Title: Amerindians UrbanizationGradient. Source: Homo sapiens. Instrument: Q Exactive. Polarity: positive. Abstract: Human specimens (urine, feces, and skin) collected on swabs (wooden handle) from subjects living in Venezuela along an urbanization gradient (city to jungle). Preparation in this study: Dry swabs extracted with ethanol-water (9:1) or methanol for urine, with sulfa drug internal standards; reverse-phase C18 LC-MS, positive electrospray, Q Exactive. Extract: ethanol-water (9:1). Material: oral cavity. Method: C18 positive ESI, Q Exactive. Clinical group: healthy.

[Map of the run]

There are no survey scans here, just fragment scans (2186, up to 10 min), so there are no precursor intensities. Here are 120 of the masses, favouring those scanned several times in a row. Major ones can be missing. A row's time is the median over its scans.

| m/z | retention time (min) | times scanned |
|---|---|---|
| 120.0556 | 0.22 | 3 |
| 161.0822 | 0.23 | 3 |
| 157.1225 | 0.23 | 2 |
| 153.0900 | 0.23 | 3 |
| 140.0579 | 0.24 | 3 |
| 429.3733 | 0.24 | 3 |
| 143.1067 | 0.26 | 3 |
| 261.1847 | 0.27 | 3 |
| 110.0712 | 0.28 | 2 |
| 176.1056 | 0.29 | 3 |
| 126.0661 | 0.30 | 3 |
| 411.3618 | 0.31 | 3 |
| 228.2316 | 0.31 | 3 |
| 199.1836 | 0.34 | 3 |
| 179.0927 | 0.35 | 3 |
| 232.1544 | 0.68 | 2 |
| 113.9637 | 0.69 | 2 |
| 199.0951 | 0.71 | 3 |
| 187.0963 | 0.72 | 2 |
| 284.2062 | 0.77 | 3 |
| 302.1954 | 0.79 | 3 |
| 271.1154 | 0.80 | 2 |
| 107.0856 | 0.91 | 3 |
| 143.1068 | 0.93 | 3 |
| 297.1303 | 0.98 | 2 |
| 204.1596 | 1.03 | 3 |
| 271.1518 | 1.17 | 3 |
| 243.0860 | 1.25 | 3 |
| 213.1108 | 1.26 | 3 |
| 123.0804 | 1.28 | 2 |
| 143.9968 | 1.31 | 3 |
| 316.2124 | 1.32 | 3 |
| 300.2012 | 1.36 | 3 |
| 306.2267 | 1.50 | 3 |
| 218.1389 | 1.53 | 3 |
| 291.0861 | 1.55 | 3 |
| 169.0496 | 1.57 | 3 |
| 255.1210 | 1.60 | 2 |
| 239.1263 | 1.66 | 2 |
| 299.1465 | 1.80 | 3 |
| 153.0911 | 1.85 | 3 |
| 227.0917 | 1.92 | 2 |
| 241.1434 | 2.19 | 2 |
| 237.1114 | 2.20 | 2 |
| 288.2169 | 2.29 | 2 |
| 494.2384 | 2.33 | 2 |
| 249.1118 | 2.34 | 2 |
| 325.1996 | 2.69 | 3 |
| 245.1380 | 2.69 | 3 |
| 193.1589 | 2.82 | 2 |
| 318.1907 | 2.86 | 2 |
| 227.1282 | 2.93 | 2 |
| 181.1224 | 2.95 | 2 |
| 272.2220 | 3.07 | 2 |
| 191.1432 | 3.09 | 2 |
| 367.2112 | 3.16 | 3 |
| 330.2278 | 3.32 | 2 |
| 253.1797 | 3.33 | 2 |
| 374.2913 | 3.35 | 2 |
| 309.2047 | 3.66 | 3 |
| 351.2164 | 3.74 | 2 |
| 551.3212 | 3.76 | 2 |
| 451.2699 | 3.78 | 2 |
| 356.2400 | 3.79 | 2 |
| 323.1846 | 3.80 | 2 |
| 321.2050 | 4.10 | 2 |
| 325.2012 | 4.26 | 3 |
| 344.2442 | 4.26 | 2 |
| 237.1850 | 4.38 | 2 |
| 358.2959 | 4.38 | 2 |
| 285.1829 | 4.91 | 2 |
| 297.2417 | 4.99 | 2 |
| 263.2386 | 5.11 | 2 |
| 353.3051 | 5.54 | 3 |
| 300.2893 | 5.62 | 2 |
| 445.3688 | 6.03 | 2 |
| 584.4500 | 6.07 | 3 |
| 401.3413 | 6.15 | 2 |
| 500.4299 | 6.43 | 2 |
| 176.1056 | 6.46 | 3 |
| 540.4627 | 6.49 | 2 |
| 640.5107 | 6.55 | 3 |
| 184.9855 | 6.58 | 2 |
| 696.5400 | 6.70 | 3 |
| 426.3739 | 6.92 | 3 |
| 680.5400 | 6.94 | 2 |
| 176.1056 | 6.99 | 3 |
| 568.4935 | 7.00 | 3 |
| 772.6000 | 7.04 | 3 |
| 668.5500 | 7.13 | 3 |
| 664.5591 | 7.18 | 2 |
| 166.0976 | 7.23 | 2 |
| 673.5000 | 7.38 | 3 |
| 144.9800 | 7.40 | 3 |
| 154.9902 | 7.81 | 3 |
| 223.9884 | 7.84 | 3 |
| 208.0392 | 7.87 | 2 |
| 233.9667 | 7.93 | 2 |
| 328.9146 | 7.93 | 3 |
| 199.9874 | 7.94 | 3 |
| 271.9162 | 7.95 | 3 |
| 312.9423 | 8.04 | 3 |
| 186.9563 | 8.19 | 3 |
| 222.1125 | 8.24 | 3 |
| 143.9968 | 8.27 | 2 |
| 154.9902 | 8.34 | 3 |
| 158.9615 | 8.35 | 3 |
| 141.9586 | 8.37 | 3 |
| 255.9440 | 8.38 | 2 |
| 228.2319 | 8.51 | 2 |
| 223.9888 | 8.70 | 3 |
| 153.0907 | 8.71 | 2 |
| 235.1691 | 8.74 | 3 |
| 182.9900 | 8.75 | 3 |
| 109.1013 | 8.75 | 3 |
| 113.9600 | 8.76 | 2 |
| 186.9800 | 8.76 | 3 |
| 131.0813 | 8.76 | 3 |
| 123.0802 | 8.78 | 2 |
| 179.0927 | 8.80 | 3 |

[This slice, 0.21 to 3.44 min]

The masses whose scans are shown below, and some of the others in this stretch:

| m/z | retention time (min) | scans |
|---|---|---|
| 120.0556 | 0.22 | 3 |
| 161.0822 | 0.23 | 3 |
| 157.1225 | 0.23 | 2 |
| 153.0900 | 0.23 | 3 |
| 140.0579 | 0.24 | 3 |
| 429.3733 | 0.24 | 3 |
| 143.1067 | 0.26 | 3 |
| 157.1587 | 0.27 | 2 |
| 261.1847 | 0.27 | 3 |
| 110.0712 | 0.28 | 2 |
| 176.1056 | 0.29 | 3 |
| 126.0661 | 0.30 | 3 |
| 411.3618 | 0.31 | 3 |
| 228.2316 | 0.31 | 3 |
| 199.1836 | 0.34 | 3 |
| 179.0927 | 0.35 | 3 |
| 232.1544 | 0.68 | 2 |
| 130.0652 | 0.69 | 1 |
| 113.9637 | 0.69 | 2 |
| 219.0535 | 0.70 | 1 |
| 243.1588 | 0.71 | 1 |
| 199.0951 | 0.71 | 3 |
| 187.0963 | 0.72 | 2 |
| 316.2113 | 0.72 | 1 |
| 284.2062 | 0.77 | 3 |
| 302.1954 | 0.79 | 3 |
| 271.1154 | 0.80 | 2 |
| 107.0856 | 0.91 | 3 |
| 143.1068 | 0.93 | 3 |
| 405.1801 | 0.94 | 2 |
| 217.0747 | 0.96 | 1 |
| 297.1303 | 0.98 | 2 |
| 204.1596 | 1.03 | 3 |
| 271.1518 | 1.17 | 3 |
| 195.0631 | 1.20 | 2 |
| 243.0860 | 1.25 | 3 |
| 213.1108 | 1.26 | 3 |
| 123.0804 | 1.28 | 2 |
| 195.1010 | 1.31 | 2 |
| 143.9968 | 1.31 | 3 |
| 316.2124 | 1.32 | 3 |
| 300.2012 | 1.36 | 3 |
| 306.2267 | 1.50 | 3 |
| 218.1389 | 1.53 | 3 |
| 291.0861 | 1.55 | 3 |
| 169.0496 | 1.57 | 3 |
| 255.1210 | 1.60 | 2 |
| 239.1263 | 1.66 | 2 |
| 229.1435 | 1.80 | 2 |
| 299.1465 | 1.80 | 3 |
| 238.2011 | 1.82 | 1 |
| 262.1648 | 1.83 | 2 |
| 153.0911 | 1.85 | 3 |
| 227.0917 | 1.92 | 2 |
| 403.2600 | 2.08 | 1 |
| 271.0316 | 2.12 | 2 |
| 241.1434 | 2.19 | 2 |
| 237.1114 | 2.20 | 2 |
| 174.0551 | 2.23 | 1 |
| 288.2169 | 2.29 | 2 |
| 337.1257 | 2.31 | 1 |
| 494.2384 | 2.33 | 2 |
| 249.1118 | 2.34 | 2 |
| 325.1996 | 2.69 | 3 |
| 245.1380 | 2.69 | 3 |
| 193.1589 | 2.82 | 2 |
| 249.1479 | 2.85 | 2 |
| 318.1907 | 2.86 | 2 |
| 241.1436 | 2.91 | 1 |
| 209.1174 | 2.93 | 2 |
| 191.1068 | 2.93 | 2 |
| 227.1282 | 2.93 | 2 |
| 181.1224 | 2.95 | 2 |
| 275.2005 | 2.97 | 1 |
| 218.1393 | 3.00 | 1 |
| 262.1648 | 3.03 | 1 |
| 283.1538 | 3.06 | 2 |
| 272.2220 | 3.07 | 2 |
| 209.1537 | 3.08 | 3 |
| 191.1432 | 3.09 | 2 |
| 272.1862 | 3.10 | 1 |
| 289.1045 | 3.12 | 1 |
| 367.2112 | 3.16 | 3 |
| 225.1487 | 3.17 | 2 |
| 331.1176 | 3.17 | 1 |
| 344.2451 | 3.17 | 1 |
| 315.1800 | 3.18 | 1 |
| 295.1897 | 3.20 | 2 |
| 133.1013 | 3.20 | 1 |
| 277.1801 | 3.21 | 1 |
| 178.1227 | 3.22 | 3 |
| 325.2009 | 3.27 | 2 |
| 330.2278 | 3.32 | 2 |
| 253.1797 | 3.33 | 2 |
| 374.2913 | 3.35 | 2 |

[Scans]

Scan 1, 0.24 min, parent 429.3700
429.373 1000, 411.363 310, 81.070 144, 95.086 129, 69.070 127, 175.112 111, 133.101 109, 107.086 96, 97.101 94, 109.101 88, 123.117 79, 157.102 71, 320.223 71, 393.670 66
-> Ion formula C29H49O2+; adduct and structure open. A better scan would help confirm this. Confidence 0.93.
Fragment ions: 429.373 = C29H49O2+ precursor; 411.363 = C29H47O+ (H2O lost); 175.112 = C12H15O+; 157.102 = C12H13+; 123.117 = C9H15+; 109.101 = C8H13+; 107.086 = C8H11+; 97.101 = C7H13+; 95.086 = C7H11+; 81.070 = C6H9+; 69.070 = C5H9+

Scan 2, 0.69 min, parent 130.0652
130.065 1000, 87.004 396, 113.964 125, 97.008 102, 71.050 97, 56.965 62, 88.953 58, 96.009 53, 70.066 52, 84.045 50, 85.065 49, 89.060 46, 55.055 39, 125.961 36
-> Ion formula C9H8N+; adduct and structure open. Possibly formed in the source.

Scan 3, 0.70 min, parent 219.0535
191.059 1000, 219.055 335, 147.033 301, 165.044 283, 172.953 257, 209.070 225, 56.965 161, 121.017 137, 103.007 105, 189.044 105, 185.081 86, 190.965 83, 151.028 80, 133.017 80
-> Reads as calcium adduct ion (CaC8H14NO2Na+). Confidence 0.56.

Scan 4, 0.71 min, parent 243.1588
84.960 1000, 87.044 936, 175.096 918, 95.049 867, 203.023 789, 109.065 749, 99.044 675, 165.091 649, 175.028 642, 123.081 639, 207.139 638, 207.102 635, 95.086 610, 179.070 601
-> C13H23O4+; most likely C13H22O4 as [M+H]+. No structure assigned. Confidence 0.77.
Fragment ions: 207.139 = C13H19O2+ (2 H2O lost); 175.096 = C8H15O4+ (C5H8 lost); 165.091 = C10H13O2+; 109.065 = C7H9O+ (C6H14O3 lost); 99.044 = C5H7O2+ (C8H16O2 lost); 95.086 = C7H11+ (C6H12O4 lost); 95.049 = C6H7O+ (C7H16O3 lost); 87.044 = C4H7O2+ (C9H16O2 lost)

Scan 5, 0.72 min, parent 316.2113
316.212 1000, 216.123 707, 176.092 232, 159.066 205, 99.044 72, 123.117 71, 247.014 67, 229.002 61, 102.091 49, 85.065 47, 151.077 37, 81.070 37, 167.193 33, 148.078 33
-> Tentatively COC(=O)CCC(=O)OCCN1C(C)(C)CC(O)CC1(C)C (C16H29NO5, [M+H]+). Confidence 0.63.
Fragment ions: 316.212 = C16H30NO5+ precursor; 216.123 = C10H18NO4+ (C6H12O lost); 176.092 = C7H14NO4+ (C9H16O lost); 159.066 = C7H11O4+ (C9H19NO lost); 123.117 = C9H15+ (C7H15NO5 lost); 102.091 = C5H12NO+; 99.044 = C5H7O2+; 85.065 = C5H9O+; 81.070 = C6H9+
Candidates for C16H29NO5 [M+H]+, with the chance of each: COC(=O)CCC(=O)OCCN1C(C)(C)CC(O)CC1(C)C (0.63); C=C(CC(=O)OC)OOCCN1C(C)(C)CC(O)CC1(C)C (0.06); COC(=O)CCC(=O)OCCN1C(C)(C)CCC(O)C1(C)C (0.03); other (0.28)

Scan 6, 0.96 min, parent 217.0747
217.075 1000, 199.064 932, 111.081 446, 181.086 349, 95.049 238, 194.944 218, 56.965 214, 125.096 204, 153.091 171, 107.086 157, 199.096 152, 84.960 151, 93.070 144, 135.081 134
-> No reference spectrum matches. No formula scored well. Precursor loses H2O to 199.064. Small ions: 111.081 C7H11O+, 107.086 C8H11+, 95.049 C6H7O+, 93.070 C7H9+.

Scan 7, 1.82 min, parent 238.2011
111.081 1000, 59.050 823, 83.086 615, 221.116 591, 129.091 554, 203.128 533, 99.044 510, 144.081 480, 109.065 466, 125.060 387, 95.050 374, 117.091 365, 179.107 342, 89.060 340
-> C11H28NO4+; most likely C11H24O4 as [M+NH4]+. No structure assigned. Confidence 0.74. Class: Organooxygen compounds. A better scan would help confirm this.
Fragment ions: 129.091 = C7H13O2+; 117.091 = C6H13O2+; 111.081 = C7H11O+; 109.065 = C7H9O+; 99.044 = C5H7O2+; 95.050 = C6H7O+; 89.060 = C4H9O2+; 83.086 = C6H11+; 59.050 = C3H7O+

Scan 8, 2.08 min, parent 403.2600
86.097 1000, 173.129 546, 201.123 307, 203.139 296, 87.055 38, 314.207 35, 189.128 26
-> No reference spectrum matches. Candidate ion formulas, none certain: C23H35N2O4+, score 0.46. Small ions: 86.097 C5H12N+. Often a marker: 86.097 (leucine or isoleucine immonium); isomers are possible.

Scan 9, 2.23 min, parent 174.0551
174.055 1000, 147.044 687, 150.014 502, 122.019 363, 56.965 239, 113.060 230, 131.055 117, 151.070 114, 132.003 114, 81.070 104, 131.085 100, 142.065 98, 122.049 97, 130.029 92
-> C10H8NO2+; most likely C10H7NO2 as [M+H]+. No structure assigned.

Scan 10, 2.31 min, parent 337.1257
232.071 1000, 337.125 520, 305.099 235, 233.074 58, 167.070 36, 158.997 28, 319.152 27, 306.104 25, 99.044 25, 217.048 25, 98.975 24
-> C15H22NaO7+; most likely C15H22O7 as [M+Na]+. No structure assigned. Confidence 0.85.
Fragment ions: 337.125 = C15H22NaO7+ precursor; 305.099 = C14H18NaO6+ (CH4O lost); 232.071 = C11H13NaO4+•
Candidates for C15H22O7 [M+Na]+, with the chance of each: COc1cc(C=CCO)cc(OC)c1OC(CO)C(O)CO (in silico) (0.18); other (0.82)

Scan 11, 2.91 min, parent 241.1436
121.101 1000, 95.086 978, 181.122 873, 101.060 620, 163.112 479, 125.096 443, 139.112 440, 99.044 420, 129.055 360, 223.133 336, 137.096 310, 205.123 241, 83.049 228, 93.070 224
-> Ion formula C13H21O4+; adduct and structure open. Confidence 0.99.
Fragment ions: 223.133 = C13H19O3+ (H2O lost); 205.123 = C13H17O2+ (2 H2O lost); 181.122 = C11H17O2+ (C2H4O2 lost); 163.112 = C11H15O+ (C2H6O3 lost); 139.112 = C9H15O+ (C4H6O3 lost); 137.096 = C9H13O+ (C4H8O3 lost); 129.055 = C6H9O3+ (C7H12O lost); 101.060 = C5H9O2+ (C8H12O2 lost); 99.044 = C5H7O2+ (C8H14O2 lost); 95.086 = C7H11+ (C6H10O4 lost); 93.070 = C7H9+ (C6H12O4 lost); 83.049 = C5H7O+ (C8H14O3 lost)

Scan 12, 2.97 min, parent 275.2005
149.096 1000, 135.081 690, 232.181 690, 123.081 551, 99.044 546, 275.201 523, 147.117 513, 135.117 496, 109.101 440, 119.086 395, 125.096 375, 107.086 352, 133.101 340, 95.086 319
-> Ion formula C18H27O2+; adduct and structure open. Confidence 1.00.
Fragment ions: 275.201 = C18H27O2+ precursor; 232.181 = C16H24O+•; 149.096 = C10H13O+ (C8H14O lost); 147.117 = C11H15+ (C7H12O2 lost); 135.081 = C9H11O+ (C9H16O lost); 119.086 = C9H11+ (C9H16O2 lost); 109.101 = C8H13+ (C10H14O2 lost); 107.086 = C8H11+ (C10H16O2 lost); 99.044 = C5H7O2+ (C13H20 lost); 95.086 = C7H11+ (C11H16O2 lost)

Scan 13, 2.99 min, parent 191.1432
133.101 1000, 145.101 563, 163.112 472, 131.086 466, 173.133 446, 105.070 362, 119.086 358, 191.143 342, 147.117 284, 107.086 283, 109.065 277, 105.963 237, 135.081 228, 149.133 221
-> Ion formula C13H19O+; adduct and structure open. Confidence 1.00.
Fragment ions: 191.143 = C13H19O+ precursor; 173.133 = C13H17+ (H2O lost); 163.112 = C11H15O+ (C2H4 lost); 149.133 = C11H17+ (C2H2O lost); 147.117 = C11H15+ (C2H4O lost); 145.101 = C11H13+ (C2H6O lost); 135.081 = C9H11O+ (C4H8 lost); 131.086 = C10H11+ (C3H8O lost); 119.086 = C9H11+ (C4H8O lost); 109.065 = C7H9O+ (C6H10 lost); 107.086 = C8H11+ (C5H8O lost); 105.070 = C8H9+ (C5H10O lost)

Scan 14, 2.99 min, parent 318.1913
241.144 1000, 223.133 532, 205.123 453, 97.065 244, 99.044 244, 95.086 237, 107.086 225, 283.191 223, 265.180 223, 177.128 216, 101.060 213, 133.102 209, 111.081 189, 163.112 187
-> C15H28NO6+; most likely C15H24O6 as [M+NH4]+. No structure assigned. Confidence 0.96.
Fragment ions: 241.144 = C13H21O4+ (C2H7NO2 lost); 223.133 = C13H19O3+; 205.123 = C13H17O2+; 177.128 = C12H17O+; 163.112 = C11H15O+; 111.081 = C7H11O+; 107.086 = C8H11+; 101.060 = C5H9O2+; 99.044 = C5H7O2+; 97.065 = C6H9O+; 95.086 = C7H11+

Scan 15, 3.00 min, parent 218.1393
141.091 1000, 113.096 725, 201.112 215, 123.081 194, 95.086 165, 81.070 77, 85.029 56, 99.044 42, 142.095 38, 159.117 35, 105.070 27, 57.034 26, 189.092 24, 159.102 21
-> C10H20NO4+; most likely C10H16O4 as [M+NH4]+. No structure assigned. Confidence 0.99.
Fragment ions: 201.112 = C10H17O4+ (NH3 lost); 141.091 = C8H13O2+ (C2H7NO2 lost); 113.096 = C7H13O+ (C3H7NO3 lost); 99.044 = C5H7O2+ (C5H13NO2 lost); 95.086 = C7H11+ (C3H9NO4 lost); 85.029 = C4H5O2+ (C6H15NO2 lost); 81.070 = C6H9+ (C4H11NO4 lost)

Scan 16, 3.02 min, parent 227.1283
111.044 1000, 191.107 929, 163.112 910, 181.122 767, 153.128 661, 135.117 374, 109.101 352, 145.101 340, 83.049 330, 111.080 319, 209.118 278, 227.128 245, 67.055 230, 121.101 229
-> Ion formula C12H19O4+; adduct and structure open. Possibly formed in the source. Confidence 1.00.
Fragment ions: 227.128 = C12H19O4+ precursor; 209.118 = C12H17O3+ (H2O lost); 191.107 = C12H15O2+ (2 H2O lost); 181.122 = C11H17O2+ (CH2O2 lost); 163.112 = C11H15O+ (CH2O2 + H2O lost); 153.128 = C10H17O+ (C2H2O3 lost); 145.101 = C11H13+; 111.080 = C7H11O+ (C5H8O3 lost); 111.044 = C6H7O2+ (C6H12O2 lost); 109.101 = C8H13+ (C4H6O4 lost); 83.049 = C5H7O+ (C7H12O3 lost); 67.055 = C5H7+ (C7H12O4 lost)

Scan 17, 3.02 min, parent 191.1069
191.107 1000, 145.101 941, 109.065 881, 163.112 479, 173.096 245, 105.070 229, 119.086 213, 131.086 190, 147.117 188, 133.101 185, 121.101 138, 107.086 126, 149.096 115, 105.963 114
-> Ion formula C12H15O2+; adduct and structure open. Confidence 1.00.
Fragment ions: 191.107 = C12H15O2+ precursor; 173.096 = C12H13O+ (H2O lost); 163.112 = C11H15O+ (CO lost); 149.096 = C10H13O+ (C2H2O lost); 147.117 = C11H15+ (CO2 lost); 145.101 = C11H13+ (CH2O2 lost); 131.086 = C10H11+ (C2H4O2 lost); 119.086 = C9H11+ (C3H4O2 lost); 109.065 = C7H9O+ (C5H6O lost); 107.086 = C8H11+ (C4H4O2 lost); 105.070 = C8H9+ (C4H6O2 lost)

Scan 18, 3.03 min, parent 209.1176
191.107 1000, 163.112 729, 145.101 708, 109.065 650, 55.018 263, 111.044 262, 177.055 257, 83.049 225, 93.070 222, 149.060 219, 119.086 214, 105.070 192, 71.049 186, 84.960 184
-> Ion formula C12H17O3+; adduct and structure open. Possibly formed in the source. Confidence 1.00.
Fragment ions: 191.107 = C12H15O2+ (H2O lost); 163.112 = C11H15O+ (CH2O2 lost); 149.060 = C9H9O2+ (C3H8O lost); 145.101 = C11H13+ (CH2O2 + H2O lost); 119.086 = C9H11+ (C3H6O3 lost); 111.044 = C6H7O2+ (C6H10O lost); 109.065 = C7H9O+ (C5H8O2 lost); 105.070 = C8H9+ (C4H8O3 lost); 93.070 = C7H9+ (C5H8O3 lost); 83.049 = C5H7O+ (C7H10O2 lost); 71.049 = C4H7O+ (C8H10O2 lost); 55.018 = C3H3O+ (C9H14O2 lost)

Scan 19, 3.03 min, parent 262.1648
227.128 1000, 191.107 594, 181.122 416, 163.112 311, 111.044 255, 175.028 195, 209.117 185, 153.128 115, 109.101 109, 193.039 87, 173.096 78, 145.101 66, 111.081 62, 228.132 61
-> C12H24NO5+; most likely C12H20O5 as [M+NH4]+. No structure assigned. Confidence 0.98.
Fragment ions: 227.128 = C12H19O4+ (H2O + NH3 lost); 209.117 = C12H17O3+ (2 H2O + NH3 lost); 191.107 = C12H15O2+; 181.122 = C11H17O2+; 173.096 = C12H13O+; 163.112 = C11H15O+; 153.128 = C10H17O+ (C2H7NO4 lost); 145.101 = C11H13+; 111.081 = C7H11O+ (C5H13NO4 lost); 111.044 = C6H7O2+; 109.101 = C8H13+ (C4H11NO5 lost)

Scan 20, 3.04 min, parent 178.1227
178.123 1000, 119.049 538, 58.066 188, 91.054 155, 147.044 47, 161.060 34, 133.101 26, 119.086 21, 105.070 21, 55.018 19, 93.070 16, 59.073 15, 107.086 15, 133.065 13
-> Ion formula C11H16NO+; adduct and structure open. Confidence 1.00.
Fragment ions: 178.123 = C11H16NO+ precursor; 119.049 = C8H7O+ (C3H9N lost); 91.054 = C7H7+ (C4H9NO lost); 58.066 = C3H8N+ (C8H8O lost)
Candidates for C11H16NO [M]+, with the chance of each: (2-formylphenyl)methyl-trimethylazanium, C[N+](C)(C)Cc1ccccc1C=O (0.16); trimethyl(phenacyl)azanium, C[N+](C)(C)CC(=O)c1ccccc1 (0.09); (3-formylphenyl)methyl-trimethylazanium, C[N+](C)(C)Cc1cccc(C=O)c1 (0.06); other (0.69)

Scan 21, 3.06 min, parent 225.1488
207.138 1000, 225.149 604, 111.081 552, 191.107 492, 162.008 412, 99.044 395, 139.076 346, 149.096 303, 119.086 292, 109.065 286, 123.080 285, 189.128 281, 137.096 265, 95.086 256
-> Ion formula C13H21O3+; adduct and structure open. Confidence 1.00.
Fragment ions: 225.149 = C13H21O3+ precursor; 207.138 = C13H19O2+ (H2O lost); 191.107 = C12H15O2+; 189.128 = C13H17O+ (2 H2O lost); 149.096 = C10H13O+ (C3H8O2 lost); 139.076 = C8H11O2+ (C5H10O lost); 137.096 = C9H13O+ (C4H8O2 lost); 119.086 = C9H11+ (C4H10O3 lost); 111.081 = C7H11O+ (C6H10O2 lost); 109.065 = C7H9O+ (C6H12O2 lost); 99.044 = C5H7O2+ (C8H14O lost); 95.086 = C7H11+ (C6H10O3 lost)

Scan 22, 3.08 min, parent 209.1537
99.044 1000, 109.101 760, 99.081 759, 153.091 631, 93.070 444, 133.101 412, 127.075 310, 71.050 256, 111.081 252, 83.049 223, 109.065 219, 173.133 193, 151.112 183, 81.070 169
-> Ion formula C13H21O2+; adduct and structure open. Confidence 1.00.
Fragment ions: 173.133 = C13H17+ (2 H2O lost); 153.091 = C9H13O2+ (C4H8 lost); 151.112 = C10H15O+ (C3H6O lost); 127.075 = C7H11O2+ (C6H10 lost); 111.081 = C7H11O+ (C6H10O lost); 109.101 = C8H13+ (C5H8O2 lost); 109.065 = C7H9O+ (C6H12O lost); 99.081 = C6H11O+ (C7H10O lost); 99.044 = C5H7O2+ (C8H14 lost); 93.070 = C7H9+ (C6H12O2 lost); 83.049 = C5H7O+ (C8H14O lost); 81.070 = C6H9+ (C7H12O2 lost); 71.050 = C4H7O+ (C9H14O lost)

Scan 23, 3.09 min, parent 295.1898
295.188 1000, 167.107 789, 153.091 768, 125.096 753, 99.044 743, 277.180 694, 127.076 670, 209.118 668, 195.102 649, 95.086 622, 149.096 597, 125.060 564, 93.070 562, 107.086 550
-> Ion formula C17H27O4+; adduct and structure open. Confidence 0.99.
Fragment ions: 295.188 = C17H27O4+ precursor; 277.180 = C17H25O3+ (H2O lost); 209.118 = C12H17O3+ (C5H10O lost); 195.102 = C11H15O3+ (C6H12O lost); 167.107 = C10H15O2+ (C7H12O2 lost); 153.091 = C9H13O2+ (C8H14O2 lost); 149.096 = C10H13O+ (C7H14O3 lost); 127.076 = C7H11O2+ (C10H16O2 lost); 125.060 = C7H9O2+ (C10H18O2 lost); 107.086 = C8H11+ (C9H16O4 lost); 99.044 = C5H7O2+ (C12H20O2 lost); 95.086 = C7H11+; 93.070 = C7H9+

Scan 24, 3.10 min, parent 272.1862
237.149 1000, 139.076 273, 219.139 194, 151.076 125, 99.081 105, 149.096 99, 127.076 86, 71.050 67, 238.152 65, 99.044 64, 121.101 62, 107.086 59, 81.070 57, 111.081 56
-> C14H26NO4+; most likely C14H22O4 as [M+NH4]+. No structure assigned. Confidence 0.98.
Fragment ions: 237.149 = C14H21O3+ (H2O + NH3 lost); 219.139 = C14H19O2+ (2 H2O + NH3 lost); 149.096 = C10H13O+; 139.076 = C8H11O2+ (C6H15NO2 lost); 127.076 = C7H11O2+ (C7H15NO2 lost); 111.081 = C7H11O+ (C7H15NO3 lost); 107.086 = C8H11+ (C6H15NO4 lost); 99.081 = C6H11O+ (C8H15NO3 lost); 99.044 = C5H7O2+ (C9H19NO2 lost); 81.070 = C6H9+ (C8H17NO4 lost); 71.050 = C4H7O+
Candidates for C14H22O4 [M+NH4]+, with the chance of each: tetradecane-2,5,8,11-tetrone, CCCC(=O)CCC(=O)CCC(=O)CCC(C)=O (0.15); other (0.85)

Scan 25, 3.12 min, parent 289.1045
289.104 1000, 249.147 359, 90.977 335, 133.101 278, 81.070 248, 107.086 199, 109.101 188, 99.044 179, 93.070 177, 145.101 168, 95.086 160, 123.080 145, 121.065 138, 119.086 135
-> C14H18NaO5+; most likely C14H18O5 as [M+Na]+. No structure assigned. Confidence 0.80.
Fragment ions: 289.104 = C14H18NaO5+ precursor; 145.101 = C11H13+ (C3H5NaO5 lost); 121.065 = C8H9O+ (C6H9NaO4 lost); 119.086 = C9H11+ (C5H7NaO5 lost); 109.101 = C8H13+ (C6H5NaO5 lost); 107.086 = C8H11+ (C6H7NaO5 lost); 99.044 = C5H7O2+ (C9H11NaO3 lost); 95.086 = C7H11+ (C7H7NaO5 lost); 93.070 = C7H9+ (C7H9NaO5 lost); 81.070 = C6H9+

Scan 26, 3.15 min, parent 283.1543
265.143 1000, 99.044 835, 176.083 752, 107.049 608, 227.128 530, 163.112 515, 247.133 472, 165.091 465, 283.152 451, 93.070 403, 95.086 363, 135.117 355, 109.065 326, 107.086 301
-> Ion formula C15H23O5+; adduct and structure open. Confidence 1.00.
Fragment ions: 283.152 = C15H23O5+ precursor; 265.143 = C15H21O4+ (H2O lost); 247.133 = C15H19O3+ (2 H2O lost); 227.128 = C12H19O4+ (C3H4O lost); 176.083 = C11H12O2+•; 165.091 = C10H13O2+ (C5H10O3 lost); 163.112 = C11H15O+ (C4H8O4 lost); 109.065 = C7H9O+ (C8H14O4 lost); 107.086 = C8H11+ (C7H12O5 lost); 107.049 = C7H7O+ (C8H16O4 lost); 99.044 = C5H7O2+ (C10H16O3 lost); 95.086 = C7H11+ (C8H12O5 lost); 93.070 = C7H9+ (C8H14O5 lost)

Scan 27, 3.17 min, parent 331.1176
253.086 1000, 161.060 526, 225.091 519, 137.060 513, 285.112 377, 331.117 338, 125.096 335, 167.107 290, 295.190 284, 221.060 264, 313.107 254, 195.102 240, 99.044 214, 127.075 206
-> C18H19O6+; most likely C18H18O6 as [M+H]+. No structure assigned. Confidence 0.96.
Fragment ions: 331.117 = C18H19O6+ precursor; 313.107 = C18H17O5+ (H2O lost); 285.112 = C17H17O4+ (CH2O2 lost); 253.086 = C16H13O3+ (C2H6O3 lost); 225.091 = C15H13O2+ (C3H6O4 lost); 221.060 = C15H9O2+; 195.102 = C11H15O3+ (C7H4O3 lost); 167.107 = C10H15O2+ (C8H4O4 lost); 161.060 = C10H9O2+ (C8H10O4 lost); 137.060 = C8H9O2+ (C10H10O4 lost); 127.075 = C7H11O2+; 99.044 = C5H7O2+
Candidates for C18H18O6 [M+H]+, with the chance of each: Ficusal, COc1cc(C2Oc3c(OC)cc(C=O)cc3C2CO)ccc1O (0.37); COc1cc(O)cc(C2Oc3c(OC)cc(C=O)cc3C2CO)c1 (0.04); 3,4-bis(4-hydroxy-3-methoxyphenyl)oxolan-2-one, COc1cc(C2COC(=O)C2c2ccc(O)c(OC)c2)ccc1O (0.03); other (0.56)

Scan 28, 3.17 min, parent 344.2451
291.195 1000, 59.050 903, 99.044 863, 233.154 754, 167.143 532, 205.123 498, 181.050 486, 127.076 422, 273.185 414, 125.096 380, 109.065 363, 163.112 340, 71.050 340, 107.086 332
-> C18H34NO5+; most likely C18H30O5 as [M+NH4]+. No structure assigned. Confidence 0.98.
Fragment ions: 291.195 = C18H27O3+ (2 H2O + NH3 lost); 273.185 = C18H25O2+; 233.154 = C15H21O2+; 181.050 = C9H9O4+; 167.143 = C11H19O+ (C7H15NO4 lost); 163.112 = C11H15O+; 127.076 = C7H11O2+; 109.065 = C7H9O+; 107.086 = C8H11+; 99.044 = C5H7O2+; 71.050 = C4H7O+; 59.050 = C3H7O+

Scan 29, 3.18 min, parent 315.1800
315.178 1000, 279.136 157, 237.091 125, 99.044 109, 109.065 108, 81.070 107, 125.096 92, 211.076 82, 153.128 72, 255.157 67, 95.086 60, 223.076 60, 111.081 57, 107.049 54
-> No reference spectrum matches. No formula scored well. Precursor loses C6H10O5 to 153.128. Small ions: 153.128 C10H17O+, 111.081 C7H11O+, 107.049 C7H7O+, 99.044 C5H7O2+, 95.086 C7H11+, 81.070 C6H9+.

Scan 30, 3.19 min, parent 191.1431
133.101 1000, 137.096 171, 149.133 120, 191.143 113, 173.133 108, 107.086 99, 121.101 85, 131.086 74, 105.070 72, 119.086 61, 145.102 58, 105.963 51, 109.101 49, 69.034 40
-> Ion formula C13H19O+; adduct and structure open. Confidence 1.00.
Fragment ions: 191.143 = C13H19O+ precursor; 173.133 = C13H17+ (H2O lost); 149.133 = C11H17+ (C2H2O lost); 145.102 = C11H13+ (C2H6O lost); 137.096 = C9H13O+ (C4H6 lost); 131.086 = C10H11+ (C3H8O lost); 119.086 = C9H11+ (C4H8O lost); 109.101 = C8H13+ (C5H6O lost); 107.086 = C8H11+ (C5H8O lost); 105.070 = C8H9+ (C5H10O lost)

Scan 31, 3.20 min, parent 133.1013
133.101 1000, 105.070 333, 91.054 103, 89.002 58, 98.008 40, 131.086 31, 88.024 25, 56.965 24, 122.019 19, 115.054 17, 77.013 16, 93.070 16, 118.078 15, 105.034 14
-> Ion formula C10H13+; adduct and structure open. Confidence 1.00.
Fragment ions: 105.070 = C8H9+ (C2H4 lost); 93.070 = C7H9+ (C3H4 lost); 91.054 = C7H7+ (C3H6 lost)

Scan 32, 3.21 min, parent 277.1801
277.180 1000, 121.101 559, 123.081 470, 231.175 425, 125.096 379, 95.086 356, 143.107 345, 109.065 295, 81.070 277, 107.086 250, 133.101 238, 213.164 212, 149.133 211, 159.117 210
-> Ion formula C17H25O3+; adduct and structure open. Confidence 0.99.
Fragment ions: 277.180 = C17H25O3+ precursor; 231.175 = C16H23O+ (CH2O2 lost); 213.164 = C16H21+ (CH2O2 + H2O lost); 159.117 = C12H15+ (C5H10O3 lost); 149.133 = C11H17+ (C6H8O3 lost); 143.107 = C8H15O2+ (C9H10O lost); 109.065 = C7H9O+ (C10H16O2 lost); 107.086 = C8H11+ (C9H14O3 lost); 95.086 = C7H11+ (C10H14O3 lost); 81.070 = C6H9+ (C11H16O3 lost)

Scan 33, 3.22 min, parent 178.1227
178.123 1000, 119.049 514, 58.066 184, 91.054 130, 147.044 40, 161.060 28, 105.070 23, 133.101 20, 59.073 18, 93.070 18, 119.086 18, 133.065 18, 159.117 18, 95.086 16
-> Ion formula C11H16NO+; adduct and structure open. Confidence 1.00.
Fragment ions: 178.123 = C11H16NO+ precursor; 119.049 = C8H7O+ (C3H9N lost); 105.070 = C8H9+ (C3H7NO lost); 91.054 = C7H7+ (C4H9NO lost); 58.066 = C3H8N+ (C8H8O lost)
Candidates for C11H16NO [M]+, with the chance of each: (2-formylphenyl)methyl-trimethylazanium, C[N+](C)(C)Cc1ccccc1C=O (0.16); trimethyl(phenacyl)azanium, C[N+](C)(C)CC(=O)c1ccccc1 (0.09); (3-formylphenyl)methyl-trimethylazanium, C[N+](C)(C)Cc1cccc(C=O)c1 (0.06); other (0.69)

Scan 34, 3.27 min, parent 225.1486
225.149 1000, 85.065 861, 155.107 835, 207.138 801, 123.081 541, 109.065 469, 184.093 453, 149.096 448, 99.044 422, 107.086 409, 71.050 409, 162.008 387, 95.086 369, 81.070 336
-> Ion formula C13H21O3+; adduct and structure open. Confidence 1.00.
Fragment ions: 225.149 = C13H21O3+ precursor; 207.138 = C13H19O2+ (H2O lost); 155.107 = C9H15O2+ (C4H6O lost); 149.096 = C10H13O+ (C3H8O2 lost); 109.065 = C7H9O+ (C6H12O2 lost); 107.086 = C8H11+ (C5H10O3 lost); 99.044 = C5H7O2+ (C8H14O lost); 95.086 = C7H11+ (C6H10O3 lost); 85.065 = C5H9O+ (C8H12O2 lost); 81.070 = C6H9+ (C7H12O3 lost); 71.050 = C4H7O+ (C9H14O2 lost)

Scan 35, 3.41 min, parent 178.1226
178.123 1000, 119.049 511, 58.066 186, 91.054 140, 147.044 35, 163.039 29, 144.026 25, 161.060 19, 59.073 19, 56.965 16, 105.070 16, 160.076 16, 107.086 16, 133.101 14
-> Ion formula C11H16NO+; adduct and structure open. Confidence 1.00.
Fragment ions: 178.123 = C11H16NO+ precursor; 119.049 = C8H7O+ (C3H9N lost); 91.054 = C7H7+ (C4H9NO lost); 58.066 = C3H8N+ (C8H8O lost)
Candidates for C11H16NO [M]+, with the chance of each: (2-formylphenyl)methyl-trimethylazanium, C[N+](C)(C)Cc1ccccc1C=O (0.16); trimethyl(phenacyl)azanium, C[N+](C)(C)CC(=O)c1ccccc1 (0.09); (3-formylphenyl)methyl-trimethylazanium, C[N+](C)(C)Cc1cccc(C=O)c1 (0.06); other (0.69)

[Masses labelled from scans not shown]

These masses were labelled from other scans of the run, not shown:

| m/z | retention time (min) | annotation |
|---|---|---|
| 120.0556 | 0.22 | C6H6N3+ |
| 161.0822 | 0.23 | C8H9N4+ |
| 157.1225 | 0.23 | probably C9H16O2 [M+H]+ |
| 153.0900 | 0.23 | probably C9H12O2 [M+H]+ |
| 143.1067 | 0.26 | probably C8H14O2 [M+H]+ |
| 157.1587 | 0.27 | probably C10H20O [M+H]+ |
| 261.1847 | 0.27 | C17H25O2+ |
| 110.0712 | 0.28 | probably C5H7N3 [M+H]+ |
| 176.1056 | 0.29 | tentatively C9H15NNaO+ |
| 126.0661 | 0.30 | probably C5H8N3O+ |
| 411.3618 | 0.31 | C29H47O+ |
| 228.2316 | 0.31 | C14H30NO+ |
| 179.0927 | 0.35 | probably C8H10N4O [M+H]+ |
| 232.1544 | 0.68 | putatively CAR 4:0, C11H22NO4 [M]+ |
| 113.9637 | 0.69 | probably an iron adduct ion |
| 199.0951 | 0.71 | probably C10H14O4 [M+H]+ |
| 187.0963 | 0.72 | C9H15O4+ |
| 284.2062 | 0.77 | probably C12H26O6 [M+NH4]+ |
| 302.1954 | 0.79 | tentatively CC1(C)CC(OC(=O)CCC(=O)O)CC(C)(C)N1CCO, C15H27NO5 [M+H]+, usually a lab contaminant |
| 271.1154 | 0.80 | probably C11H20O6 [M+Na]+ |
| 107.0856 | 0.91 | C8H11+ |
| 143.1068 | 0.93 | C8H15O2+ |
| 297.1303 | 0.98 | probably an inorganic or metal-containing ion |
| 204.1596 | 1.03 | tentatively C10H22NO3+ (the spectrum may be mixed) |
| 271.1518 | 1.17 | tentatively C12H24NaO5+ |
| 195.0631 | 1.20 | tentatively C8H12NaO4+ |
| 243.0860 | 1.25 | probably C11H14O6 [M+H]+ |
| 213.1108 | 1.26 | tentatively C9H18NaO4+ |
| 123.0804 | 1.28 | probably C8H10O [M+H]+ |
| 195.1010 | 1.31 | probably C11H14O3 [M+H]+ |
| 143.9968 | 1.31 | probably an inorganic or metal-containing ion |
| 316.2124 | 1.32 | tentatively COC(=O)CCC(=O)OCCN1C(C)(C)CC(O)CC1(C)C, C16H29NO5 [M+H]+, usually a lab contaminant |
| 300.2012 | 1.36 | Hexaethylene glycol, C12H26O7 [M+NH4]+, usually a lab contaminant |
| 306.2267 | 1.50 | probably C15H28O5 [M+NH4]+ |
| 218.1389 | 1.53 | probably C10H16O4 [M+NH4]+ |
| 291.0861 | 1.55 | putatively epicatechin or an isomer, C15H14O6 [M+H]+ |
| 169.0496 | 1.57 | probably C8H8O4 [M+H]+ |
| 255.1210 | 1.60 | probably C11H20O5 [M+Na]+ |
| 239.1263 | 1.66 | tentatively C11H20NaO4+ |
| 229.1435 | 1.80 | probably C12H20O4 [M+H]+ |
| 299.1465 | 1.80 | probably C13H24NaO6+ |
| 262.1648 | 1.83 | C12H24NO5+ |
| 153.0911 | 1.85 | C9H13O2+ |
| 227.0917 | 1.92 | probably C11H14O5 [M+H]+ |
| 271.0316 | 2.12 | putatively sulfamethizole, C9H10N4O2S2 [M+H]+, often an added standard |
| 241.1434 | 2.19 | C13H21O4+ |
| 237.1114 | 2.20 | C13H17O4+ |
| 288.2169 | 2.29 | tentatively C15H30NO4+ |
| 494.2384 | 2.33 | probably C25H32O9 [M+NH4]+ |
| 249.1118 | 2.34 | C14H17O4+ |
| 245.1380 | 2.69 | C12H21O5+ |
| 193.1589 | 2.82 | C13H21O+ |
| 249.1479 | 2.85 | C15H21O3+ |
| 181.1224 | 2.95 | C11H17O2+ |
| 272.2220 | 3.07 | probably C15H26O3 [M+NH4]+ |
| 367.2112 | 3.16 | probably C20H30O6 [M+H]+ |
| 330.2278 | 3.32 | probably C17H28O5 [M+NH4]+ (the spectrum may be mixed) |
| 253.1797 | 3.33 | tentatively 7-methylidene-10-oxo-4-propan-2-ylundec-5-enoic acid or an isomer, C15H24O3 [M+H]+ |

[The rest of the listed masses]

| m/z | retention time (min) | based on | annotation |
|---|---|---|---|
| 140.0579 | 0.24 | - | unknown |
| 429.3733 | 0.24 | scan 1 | probably C29H49O2+ |
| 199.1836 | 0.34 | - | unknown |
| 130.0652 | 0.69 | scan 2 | probably C9H8N+ |
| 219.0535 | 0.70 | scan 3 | probably a calcium adduct ion |
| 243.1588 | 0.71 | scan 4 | probably C13H22O4 [M+H]+ |
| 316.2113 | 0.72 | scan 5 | tentatively COC(=O)CCC(=O)OCCN1C(C)(C)CC(O)CC1(C)C, C16H29NO5 [M+H]+, usually a lab contaminant |
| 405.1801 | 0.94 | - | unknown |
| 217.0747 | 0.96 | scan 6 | unknown |
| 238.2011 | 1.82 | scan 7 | probably C11H24O4 [M+NH4]+ |
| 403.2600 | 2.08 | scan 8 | unknown |
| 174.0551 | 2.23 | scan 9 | probably C10H7NO2 [M+H]+ |
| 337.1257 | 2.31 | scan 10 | probably C15H22O7 [M+Na]+ |
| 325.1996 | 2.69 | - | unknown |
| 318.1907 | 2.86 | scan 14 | probably C15H24O6 [M+NH4]+ |
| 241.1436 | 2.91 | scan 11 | C13H21O4+ |
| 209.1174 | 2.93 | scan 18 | C12H17O3+ |
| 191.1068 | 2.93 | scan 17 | C12H15O2+ |
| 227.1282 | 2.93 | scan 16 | C12H19O4+ |
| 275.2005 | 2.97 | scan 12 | C18H27O2+ |
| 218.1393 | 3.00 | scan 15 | probably C10H16O4 [M+NH4]+ |
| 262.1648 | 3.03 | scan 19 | probably C12H20O5 [M+NH4]+ |
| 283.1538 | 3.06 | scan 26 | C15H23O5+ |
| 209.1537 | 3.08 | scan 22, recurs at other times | C13H21O2+ (perhaps background, or a peak's tail) |
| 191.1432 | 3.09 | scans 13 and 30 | C13H19O+ |
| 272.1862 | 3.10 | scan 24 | probably C14H22O4 [M+NH4]+ |
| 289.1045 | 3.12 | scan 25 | probably C14H18O5 [M+Na]+ |
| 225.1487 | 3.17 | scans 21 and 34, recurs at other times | C13H21O3+ (perhaps background, or a peak's tail) |
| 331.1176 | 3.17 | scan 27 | probably C18H18O6 [M+H]+ |
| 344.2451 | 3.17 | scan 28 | probably C18H30O5 [M+NH4]+ |
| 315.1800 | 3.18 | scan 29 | unknown |
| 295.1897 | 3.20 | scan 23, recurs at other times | C17H27O4+ (perhaps background, or a peak's tail) |
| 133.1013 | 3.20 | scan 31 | C10H13+ |
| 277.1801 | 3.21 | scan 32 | C17H25O3+ |
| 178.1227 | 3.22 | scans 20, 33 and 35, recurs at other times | C11H16NO+ (perhaps background, or a peak's tail) |
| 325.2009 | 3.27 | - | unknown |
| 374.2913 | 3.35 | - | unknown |